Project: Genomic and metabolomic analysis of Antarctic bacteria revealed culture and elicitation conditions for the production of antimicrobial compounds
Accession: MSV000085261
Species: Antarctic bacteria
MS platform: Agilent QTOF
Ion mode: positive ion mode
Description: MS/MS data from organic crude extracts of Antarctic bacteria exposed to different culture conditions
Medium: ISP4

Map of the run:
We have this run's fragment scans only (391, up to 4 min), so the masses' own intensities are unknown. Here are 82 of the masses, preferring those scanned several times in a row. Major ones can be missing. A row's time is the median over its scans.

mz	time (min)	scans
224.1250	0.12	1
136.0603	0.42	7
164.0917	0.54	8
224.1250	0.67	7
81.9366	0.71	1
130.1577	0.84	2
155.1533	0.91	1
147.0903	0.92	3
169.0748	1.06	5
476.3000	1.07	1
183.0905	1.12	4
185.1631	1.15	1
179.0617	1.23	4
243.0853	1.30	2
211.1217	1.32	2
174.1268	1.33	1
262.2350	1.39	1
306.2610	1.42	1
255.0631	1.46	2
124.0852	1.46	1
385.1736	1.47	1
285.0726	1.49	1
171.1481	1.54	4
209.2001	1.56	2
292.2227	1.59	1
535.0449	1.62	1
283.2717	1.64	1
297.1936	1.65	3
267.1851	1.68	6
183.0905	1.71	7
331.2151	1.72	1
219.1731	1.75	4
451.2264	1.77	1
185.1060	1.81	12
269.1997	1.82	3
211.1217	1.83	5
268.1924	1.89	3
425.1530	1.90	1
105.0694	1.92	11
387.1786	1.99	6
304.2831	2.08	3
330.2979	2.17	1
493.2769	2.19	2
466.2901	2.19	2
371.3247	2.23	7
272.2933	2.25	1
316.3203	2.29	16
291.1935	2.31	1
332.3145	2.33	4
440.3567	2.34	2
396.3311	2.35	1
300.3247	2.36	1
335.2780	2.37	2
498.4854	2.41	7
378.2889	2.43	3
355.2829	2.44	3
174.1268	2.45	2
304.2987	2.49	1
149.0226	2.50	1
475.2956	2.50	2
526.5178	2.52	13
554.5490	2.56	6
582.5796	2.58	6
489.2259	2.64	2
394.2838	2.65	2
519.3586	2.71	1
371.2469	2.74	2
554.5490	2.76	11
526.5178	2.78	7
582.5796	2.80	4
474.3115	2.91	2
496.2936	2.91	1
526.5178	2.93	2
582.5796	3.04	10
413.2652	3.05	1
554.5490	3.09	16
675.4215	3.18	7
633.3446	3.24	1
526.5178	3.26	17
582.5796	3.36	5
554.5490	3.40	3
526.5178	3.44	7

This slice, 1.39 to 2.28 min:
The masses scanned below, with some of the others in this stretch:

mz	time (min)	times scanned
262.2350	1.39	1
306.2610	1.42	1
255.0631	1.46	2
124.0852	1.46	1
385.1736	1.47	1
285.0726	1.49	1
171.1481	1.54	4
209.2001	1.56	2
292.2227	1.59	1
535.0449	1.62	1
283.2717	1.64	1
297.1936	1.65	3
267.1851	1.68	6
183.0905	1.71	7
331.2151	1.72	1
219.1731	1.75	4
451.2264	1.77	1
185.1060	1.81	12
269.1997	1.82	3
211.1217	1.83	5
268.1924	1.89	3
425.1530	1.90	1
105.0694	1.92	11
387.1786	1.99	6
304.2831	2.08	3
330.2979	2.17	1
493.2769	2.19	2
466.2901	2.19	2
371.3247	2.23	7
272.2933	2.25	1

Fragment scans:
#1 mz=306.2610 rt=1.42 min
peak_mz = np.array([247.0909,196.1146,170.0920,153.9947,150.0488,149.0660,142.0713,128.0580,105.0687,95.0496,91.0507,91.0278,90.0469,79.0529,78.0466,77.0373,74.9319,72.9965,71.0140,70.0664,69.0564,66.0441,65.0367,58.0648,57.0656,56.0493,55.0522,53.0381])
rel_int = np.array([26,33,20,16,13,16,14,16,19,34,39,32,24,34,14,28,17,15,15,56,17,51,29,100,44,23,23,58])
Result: Likely formula C16H35NO4 ([M+H]+, ion C16H36NO4+). This scan alone may not settle the call.
Fragment ions: 53.0381: C4H5+ | 56.0493: C3H6N+ | 58.0648: C3H8N+ | 70.0664: C4H8N+ | 71.0140: C3H3O2+ | 77.0373: C6H5+ | 79.0529: C6H7+ | 95.0496: C6H7O+ | 105.0687: C8H9+

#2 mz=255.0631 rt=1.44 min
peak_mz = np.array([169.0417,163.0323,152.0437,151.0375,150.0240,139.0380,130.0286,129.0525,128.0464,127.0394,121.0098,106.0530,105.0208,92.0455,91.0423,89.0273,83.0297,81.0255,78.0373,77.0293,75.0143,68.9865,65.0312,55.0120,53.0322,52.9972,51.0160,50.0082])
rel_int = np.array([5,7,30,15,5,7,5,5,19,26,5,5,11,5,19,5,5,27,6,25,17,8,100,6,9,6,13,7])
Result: Best ion formula, uncertain: C15H11O4+. This scan alone may not settle the call. Much of the strong signal is not assigned to this ion.

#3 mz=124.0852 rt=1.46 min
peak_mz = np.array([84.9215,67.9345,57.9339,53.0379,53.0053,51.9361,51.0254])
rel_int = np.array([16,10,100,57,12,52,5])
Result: Reads as inorganic or metal-containing ion. This scan alone may not settle the call.

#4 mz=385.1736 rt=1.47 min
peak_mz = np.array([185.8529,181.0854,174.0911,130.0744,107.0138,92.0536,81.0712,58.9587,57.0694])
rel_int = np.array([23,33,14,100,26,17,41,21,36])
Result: Best ion formula, uncertain: C21H25N2O5+. Another ion of the same compound would help confirm this.
Fragment ions: 57.0694: C4H9+ | 81.0712: C6H9+ | 174.0911: C11H12NO+ | 181.0854: C10H13O3+

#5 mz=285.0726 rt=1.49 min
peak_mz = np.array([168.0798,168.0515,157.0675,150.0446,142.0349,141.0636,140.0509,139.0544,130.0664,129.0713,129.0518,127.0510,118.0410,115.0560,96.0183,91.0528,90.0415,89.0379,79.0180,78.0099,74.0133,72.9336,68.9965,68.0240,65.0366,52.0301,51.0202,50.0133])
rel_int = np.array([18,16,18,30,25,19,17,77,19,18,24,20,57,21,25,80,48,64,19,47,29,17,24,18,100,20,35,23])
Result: Likely formula C16H12O5 ([M+H]+, ion C16H13O5+). Much of the strong signal is not assigned to this ion.

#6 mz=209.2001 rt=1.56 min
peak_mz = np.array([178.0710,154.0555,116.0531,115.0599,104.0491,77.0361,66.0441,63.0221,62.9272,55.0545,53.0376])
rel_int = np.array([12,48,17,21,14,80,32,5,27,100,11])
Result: Best ion formula, uncertain: C13H25N2+. This scan alone may not settle the call. Much of the strong signal is not assigned to this ion.

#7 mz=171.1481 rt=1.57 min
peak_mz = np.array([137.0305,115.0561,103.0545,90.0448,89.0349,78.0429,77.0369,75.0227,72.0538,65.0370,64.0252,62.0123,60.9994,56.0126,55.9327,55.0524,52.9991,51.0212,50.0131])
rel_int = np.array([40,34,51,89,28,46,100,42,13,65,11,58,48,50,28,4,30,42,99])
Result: Best ion formula, uncertain: C9H19N2O+. This scan alone may not settle the call. Much of the strong signal is not assigned to this ion.

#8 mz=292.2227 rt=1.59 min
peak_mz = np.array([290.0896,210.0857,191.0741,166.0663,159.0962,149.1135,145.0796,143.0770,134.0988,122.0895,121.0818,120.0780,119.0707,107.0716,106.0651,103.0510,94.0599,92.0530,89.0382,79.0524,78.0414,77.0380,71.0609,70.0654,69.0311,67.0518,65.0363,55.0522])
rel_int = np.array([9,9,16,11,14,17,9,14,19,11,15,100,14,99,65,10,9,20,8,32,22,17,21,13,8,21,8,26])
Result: Low-mass fragments fit 71.0609 C3H7N2+, 70.0654 C4H8N+.

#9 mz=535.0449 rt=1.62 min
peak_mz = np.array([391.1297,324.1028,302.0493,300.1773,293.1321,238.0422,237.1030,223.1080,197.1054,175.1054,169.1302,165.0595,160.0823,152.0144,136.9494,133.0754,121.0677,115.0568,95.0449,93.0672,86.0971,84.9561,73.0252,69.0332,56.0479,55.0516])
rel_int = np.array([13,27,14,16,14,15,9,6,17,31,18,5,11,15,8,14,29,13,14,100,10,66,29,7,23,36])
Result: Low-mass fragments fit 86.0971 C5H12N+, 56.0479 C3H6N+.

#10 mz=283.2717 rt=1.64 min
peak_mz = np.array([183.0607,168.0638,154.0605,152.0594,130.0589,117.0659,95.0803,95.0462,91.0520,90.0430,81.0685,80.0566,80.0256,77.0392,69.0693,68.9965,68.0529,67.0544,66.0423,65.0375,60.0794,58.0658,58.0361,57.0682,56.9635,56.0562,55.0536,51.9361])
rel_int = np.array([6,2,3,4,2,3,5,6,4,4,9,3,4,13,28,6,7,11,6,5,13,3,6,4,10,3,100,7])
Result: Low-mass fragments fit 69.0693 C5H9+, 67.0544 C5H7+, 60.0794 C3H10N+, 55.0536 C4H7+. Tentative formulas, best first: C17H35N2O+ 0.33.

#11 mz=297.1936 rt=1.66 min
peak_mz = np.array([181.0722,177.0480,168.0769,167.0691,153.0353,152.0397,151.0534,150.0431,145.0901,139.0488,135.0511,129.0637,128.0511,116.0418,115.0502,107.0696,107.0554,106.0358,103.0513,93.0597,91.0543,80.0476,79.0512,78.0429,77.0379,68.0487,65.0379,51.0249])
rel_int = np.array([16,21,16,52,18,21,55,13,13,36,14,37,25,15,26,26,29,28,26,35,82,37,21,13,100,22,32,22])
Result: Best ion formula, uncertain: C19H25N2O+. This scan alone may not settle the call. Much of the strong signal is not assigned to this ion.

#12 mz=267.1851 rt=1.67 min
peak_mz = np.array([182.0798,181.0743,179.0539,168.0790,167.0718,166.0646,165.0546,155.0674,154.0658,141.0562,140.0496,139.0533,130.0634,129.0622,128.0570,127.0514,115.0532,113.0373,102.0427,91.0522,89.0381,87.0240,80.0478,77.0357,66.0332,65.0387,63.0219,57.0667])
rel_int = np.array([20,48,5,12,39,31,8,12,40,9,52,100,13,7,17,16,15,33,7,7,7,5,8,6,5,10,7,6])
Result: Likely calcium adduct ion: CaC14H29NO+.

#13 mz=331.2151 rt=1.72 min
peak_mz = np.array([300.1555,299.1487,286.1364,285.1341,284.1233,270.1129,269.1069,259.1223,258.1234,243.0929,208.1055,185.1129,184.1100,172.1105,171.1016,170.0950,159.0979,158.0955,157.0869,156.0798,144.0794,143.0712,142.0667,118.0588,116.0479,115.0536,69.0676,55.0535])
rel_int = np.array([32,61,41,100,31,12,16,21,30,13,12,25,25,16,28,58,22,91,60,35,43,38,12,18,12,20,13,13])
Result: Best ion formula, uncertain: C23H27N2+. Much of the strong signal is not assigned to this ion.

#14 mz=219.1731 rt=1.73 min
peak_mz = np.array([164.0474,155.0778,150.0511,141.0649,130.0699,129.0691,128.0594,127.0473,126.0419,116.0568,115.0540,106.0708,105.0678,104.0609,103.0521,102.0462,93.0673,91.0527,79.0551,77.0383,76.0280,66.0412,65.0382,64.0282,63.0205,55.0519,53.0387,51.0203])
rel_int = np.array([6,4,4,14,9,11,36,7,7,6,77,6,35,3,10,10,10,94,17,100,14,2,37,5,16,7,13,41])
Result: Likely formula C15H22O ([M+H]+, ion C15H23O+). This scan alone may not settle the call.
Fragment ions: 53.0387: C4H5+ | 65.0382: C5H5+ | 77.0383: C6H5+ | 79.0551: C6H7+ | 91.0527: C7H7+ | 115.0540: C9H7+

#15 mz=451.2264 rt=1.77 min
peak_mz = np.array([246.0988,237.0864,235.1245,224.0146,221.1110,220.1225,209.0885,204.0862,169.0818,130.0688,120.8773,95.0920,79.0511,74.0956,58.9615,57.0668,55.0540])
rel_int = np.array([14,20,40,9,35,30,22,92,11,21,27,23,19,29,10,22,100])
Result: Low-mass fragments fit 74.0956 C4H12N+, 55.0540 C4H7+.

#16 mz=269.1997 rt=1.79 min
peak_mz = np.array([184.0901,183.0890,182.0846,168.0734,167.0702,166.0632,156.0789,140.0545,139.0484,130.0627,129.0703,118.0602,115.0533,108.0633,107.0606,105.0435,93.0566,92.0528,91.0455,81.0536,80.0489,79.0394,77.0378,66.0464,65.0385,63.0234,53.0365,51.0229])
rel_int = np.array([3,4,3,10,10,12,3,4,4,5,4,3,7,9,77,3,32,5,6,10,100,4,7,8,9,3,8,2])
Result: [M+H]+ of C18H24N2, probably 6PPD, CC(C)CC(C)Nc1ccc(Nc2ccccc2)cc1. Likely class: Organonitrogen compounds.
Fragment ions: 65.0385: C5H5+ | 77.0378: C6H5+ phenyl | 80.0489: C5H6N+ | 107.0606: C6H7N2+ | 115.0533: C9H7+
Ranked candidates for C18H24N2 [M+H]+: 6PPD, CC(C)CC(C)Nc1ccc(Nc2ccccc2)cc1 0.89 | 4-N-hexan-2-yl-1-N-phenylbenzene-1,4-diamine, CCCCC(C)Nc1ccc(Nc2ccccc2)cc1 0.04 | something else 0.07

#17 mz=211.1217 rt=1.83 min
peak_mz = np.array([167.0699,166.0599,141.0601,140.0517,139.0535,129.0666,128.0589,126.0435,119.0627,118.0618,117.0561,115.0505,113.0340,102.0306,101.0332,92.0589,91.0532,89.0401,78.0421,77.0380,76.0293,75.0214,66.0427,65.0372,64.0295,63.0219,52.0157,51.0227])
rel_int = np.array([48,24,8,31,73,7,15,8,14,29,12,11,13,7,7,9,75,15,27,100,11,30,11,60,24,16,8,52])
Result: Likely formula C14H14N2 ([M+H]+, ion C14H15N2+).
Fragment ions: 51.0227: C4H3+ | 63.0219: C5H3+ | 65.0372: C5H5+ | 77.0380: C6H5+ | 91.0532: C7H7+ | 139.0535: C11H7+ (loss of C3H8N2)
Ranked candidates for C14H14N2 [M+H]+: N,N-diphenylaziridin-1-amine, c1ccc(N(c2ccccc2)N2CC2)cc1 0.07 | 2-ethenyl-1,1-diphenylhydrazine, C=CNN(c1ccccc1)c1ccccc1 0.05 | something else 0.88

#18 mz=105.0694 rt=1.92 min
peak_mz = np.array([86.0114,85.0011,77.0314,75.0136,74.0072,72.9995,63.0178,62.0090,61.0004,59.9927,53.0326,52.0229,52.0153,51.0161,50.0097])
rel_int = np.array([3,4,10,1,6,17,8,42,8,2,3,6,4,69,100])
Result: Composition C8H9+; not identified further. Much of the strong signal is not assigned to this ion.

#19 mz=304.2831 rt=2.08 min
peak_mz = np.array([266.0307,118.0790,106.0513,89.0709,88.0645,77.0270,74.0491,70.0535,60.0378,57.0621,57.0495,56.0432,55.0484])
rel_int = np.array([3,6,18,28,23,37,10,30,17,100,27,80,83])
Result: Best ion formula, uncertain: C17H38NO3+. Another ion of the same compound would help confirm this. Much of the strong signal is not assigned to this ion.

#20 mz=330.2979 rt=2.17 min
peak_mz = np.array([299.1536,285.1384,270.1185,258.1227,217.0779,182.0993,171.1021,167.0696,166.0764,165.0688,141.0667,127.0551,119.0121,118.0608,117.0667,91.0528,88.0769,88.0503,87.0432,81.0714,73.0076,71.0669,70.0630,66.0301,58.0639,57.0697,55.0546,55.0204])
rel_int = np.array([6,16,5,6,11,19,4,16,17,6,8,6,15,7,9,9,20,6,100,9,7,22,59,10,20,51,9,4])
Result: Best ion formula, uncertain: C19H40NO3+.
Fragment ions: 55.0546: C4H7+ | 57.0697: C4H9+ | 58.0639: C3H8N+ | 87.0432: C4H7O2+ | 88.0769: C4H10NO+ | 91.0528: C7H7+ | 171.1021: C9H15O3+

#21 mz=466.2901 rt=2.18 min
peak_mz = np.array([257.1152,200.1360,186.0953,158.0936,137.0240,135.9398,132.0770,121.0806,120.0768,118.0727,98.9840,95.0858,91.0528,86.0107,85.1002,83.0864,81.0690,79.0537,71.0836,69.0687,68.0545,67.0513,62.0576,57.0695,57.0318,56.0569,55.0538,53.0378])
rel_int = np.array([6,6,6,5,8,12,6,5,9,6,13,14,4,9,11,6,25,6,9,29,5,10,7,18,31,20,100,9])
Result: Best ion formula, uncertain: C22H45NO7P+. Likely class: Glycerophospholipids.
Fragment ions: 53.0378: C4H5+ | 55.0538: C4H7+ | 57.0318: C3H5O+ | 57.0695: C4H9+ | 69.0687: C5H9+ | 71.0836: C5H11+ | 79.0537: C6H7+ | 81.0690: C6H9+ | 83.0864: C6H11+ | 85.1002: C6H13+ | 91.0528: C7H7+ | 95.0858: C7H11+ | 98.9840: H4O4P+ | 137.0240: C7H5O3+ | 257.1152: C9H22O6P+

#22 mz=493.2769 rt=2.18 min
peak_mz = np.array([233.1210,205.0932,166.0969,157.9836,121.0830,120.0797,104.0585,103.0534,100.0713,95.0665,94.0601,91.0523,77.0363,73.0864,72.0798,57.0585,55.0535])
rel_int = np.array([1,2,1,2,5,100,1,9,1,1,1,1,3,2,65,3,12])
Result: Low-mass fragments fit 72.0798 C4H10N+, 55.0535 C4H7+.

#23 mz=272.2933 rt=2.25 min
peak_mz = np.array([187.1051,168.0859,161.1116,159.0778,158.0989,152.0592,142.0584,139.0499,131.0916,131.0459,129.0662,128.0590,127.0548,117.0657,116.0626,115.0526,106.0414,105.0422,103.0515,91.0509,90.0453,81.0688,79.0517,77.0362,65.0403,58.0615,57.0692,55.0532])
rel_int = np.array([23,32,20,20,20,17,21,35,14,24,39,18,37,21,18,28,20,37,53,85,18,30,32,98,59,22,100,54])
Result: Best ion formula, uncertain: C17H38NO+. This scan alone may not settle the call. Much of the strong signal is not assigned to this ion.

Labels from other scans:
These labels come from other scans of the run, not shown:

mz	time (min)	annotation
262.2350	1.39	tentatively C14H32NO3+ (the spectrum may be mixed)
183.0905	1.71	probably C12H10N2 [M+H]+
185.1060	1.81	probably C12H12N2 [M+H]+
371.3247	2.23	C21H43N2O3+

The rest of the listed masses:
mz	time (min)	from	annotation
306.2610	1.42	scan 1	probably C16H35NO4 [M+H]+
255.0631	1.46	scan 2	tentatively C15H11O4+ (the spectrum may be mixed)
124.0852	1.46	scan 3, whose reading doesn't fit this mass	not assigned
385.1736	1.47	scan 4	tentatively C21H25N2O5+
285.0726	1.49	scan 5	probably C16H12O5 [M+H]+ (the spectrum may be mixed)
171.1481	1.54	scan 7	tentatively C9H19N2O+ (the spectrum may be mixed)
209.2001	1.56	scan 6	tentatively C13H25N2+ (the spectrum may be mixed)
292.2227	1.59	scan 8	not assigned
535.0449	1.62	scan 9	not assigned
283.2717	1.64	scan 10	not assigned
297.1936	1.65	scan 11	tentatively C19H25N2O+ (the spectrum may be mixed)
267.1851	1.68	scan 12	probably a calcium adduct ion
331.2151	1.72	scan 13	tentatively C23H27N2+ (the spectrum may be mixed)
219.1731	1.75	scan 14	probably C15H22O [M+H]+
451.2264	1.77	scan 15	not assigned
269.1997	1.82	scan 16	likely 6PPD, C18H24N2 [M+H]+, usually a lab contaminant
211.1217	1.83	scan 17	probably C14H14N2 [M+H]+
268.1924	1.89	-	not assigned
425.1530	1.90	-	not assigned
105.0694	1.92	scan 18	probably C8H9+ (the spectrum may be mixed)
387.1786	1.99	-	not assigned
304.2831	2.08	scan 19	tentatively C17H38NO3+ (the spectrum may be mixed)
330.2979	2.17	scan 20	tentatively C19H40NO3+
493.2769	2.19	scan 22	not assigned
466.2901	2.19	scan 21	tentatively C22H45NO7P+
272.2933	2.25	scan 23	tentatively C17H38NO+ (the spectrum may be mixed)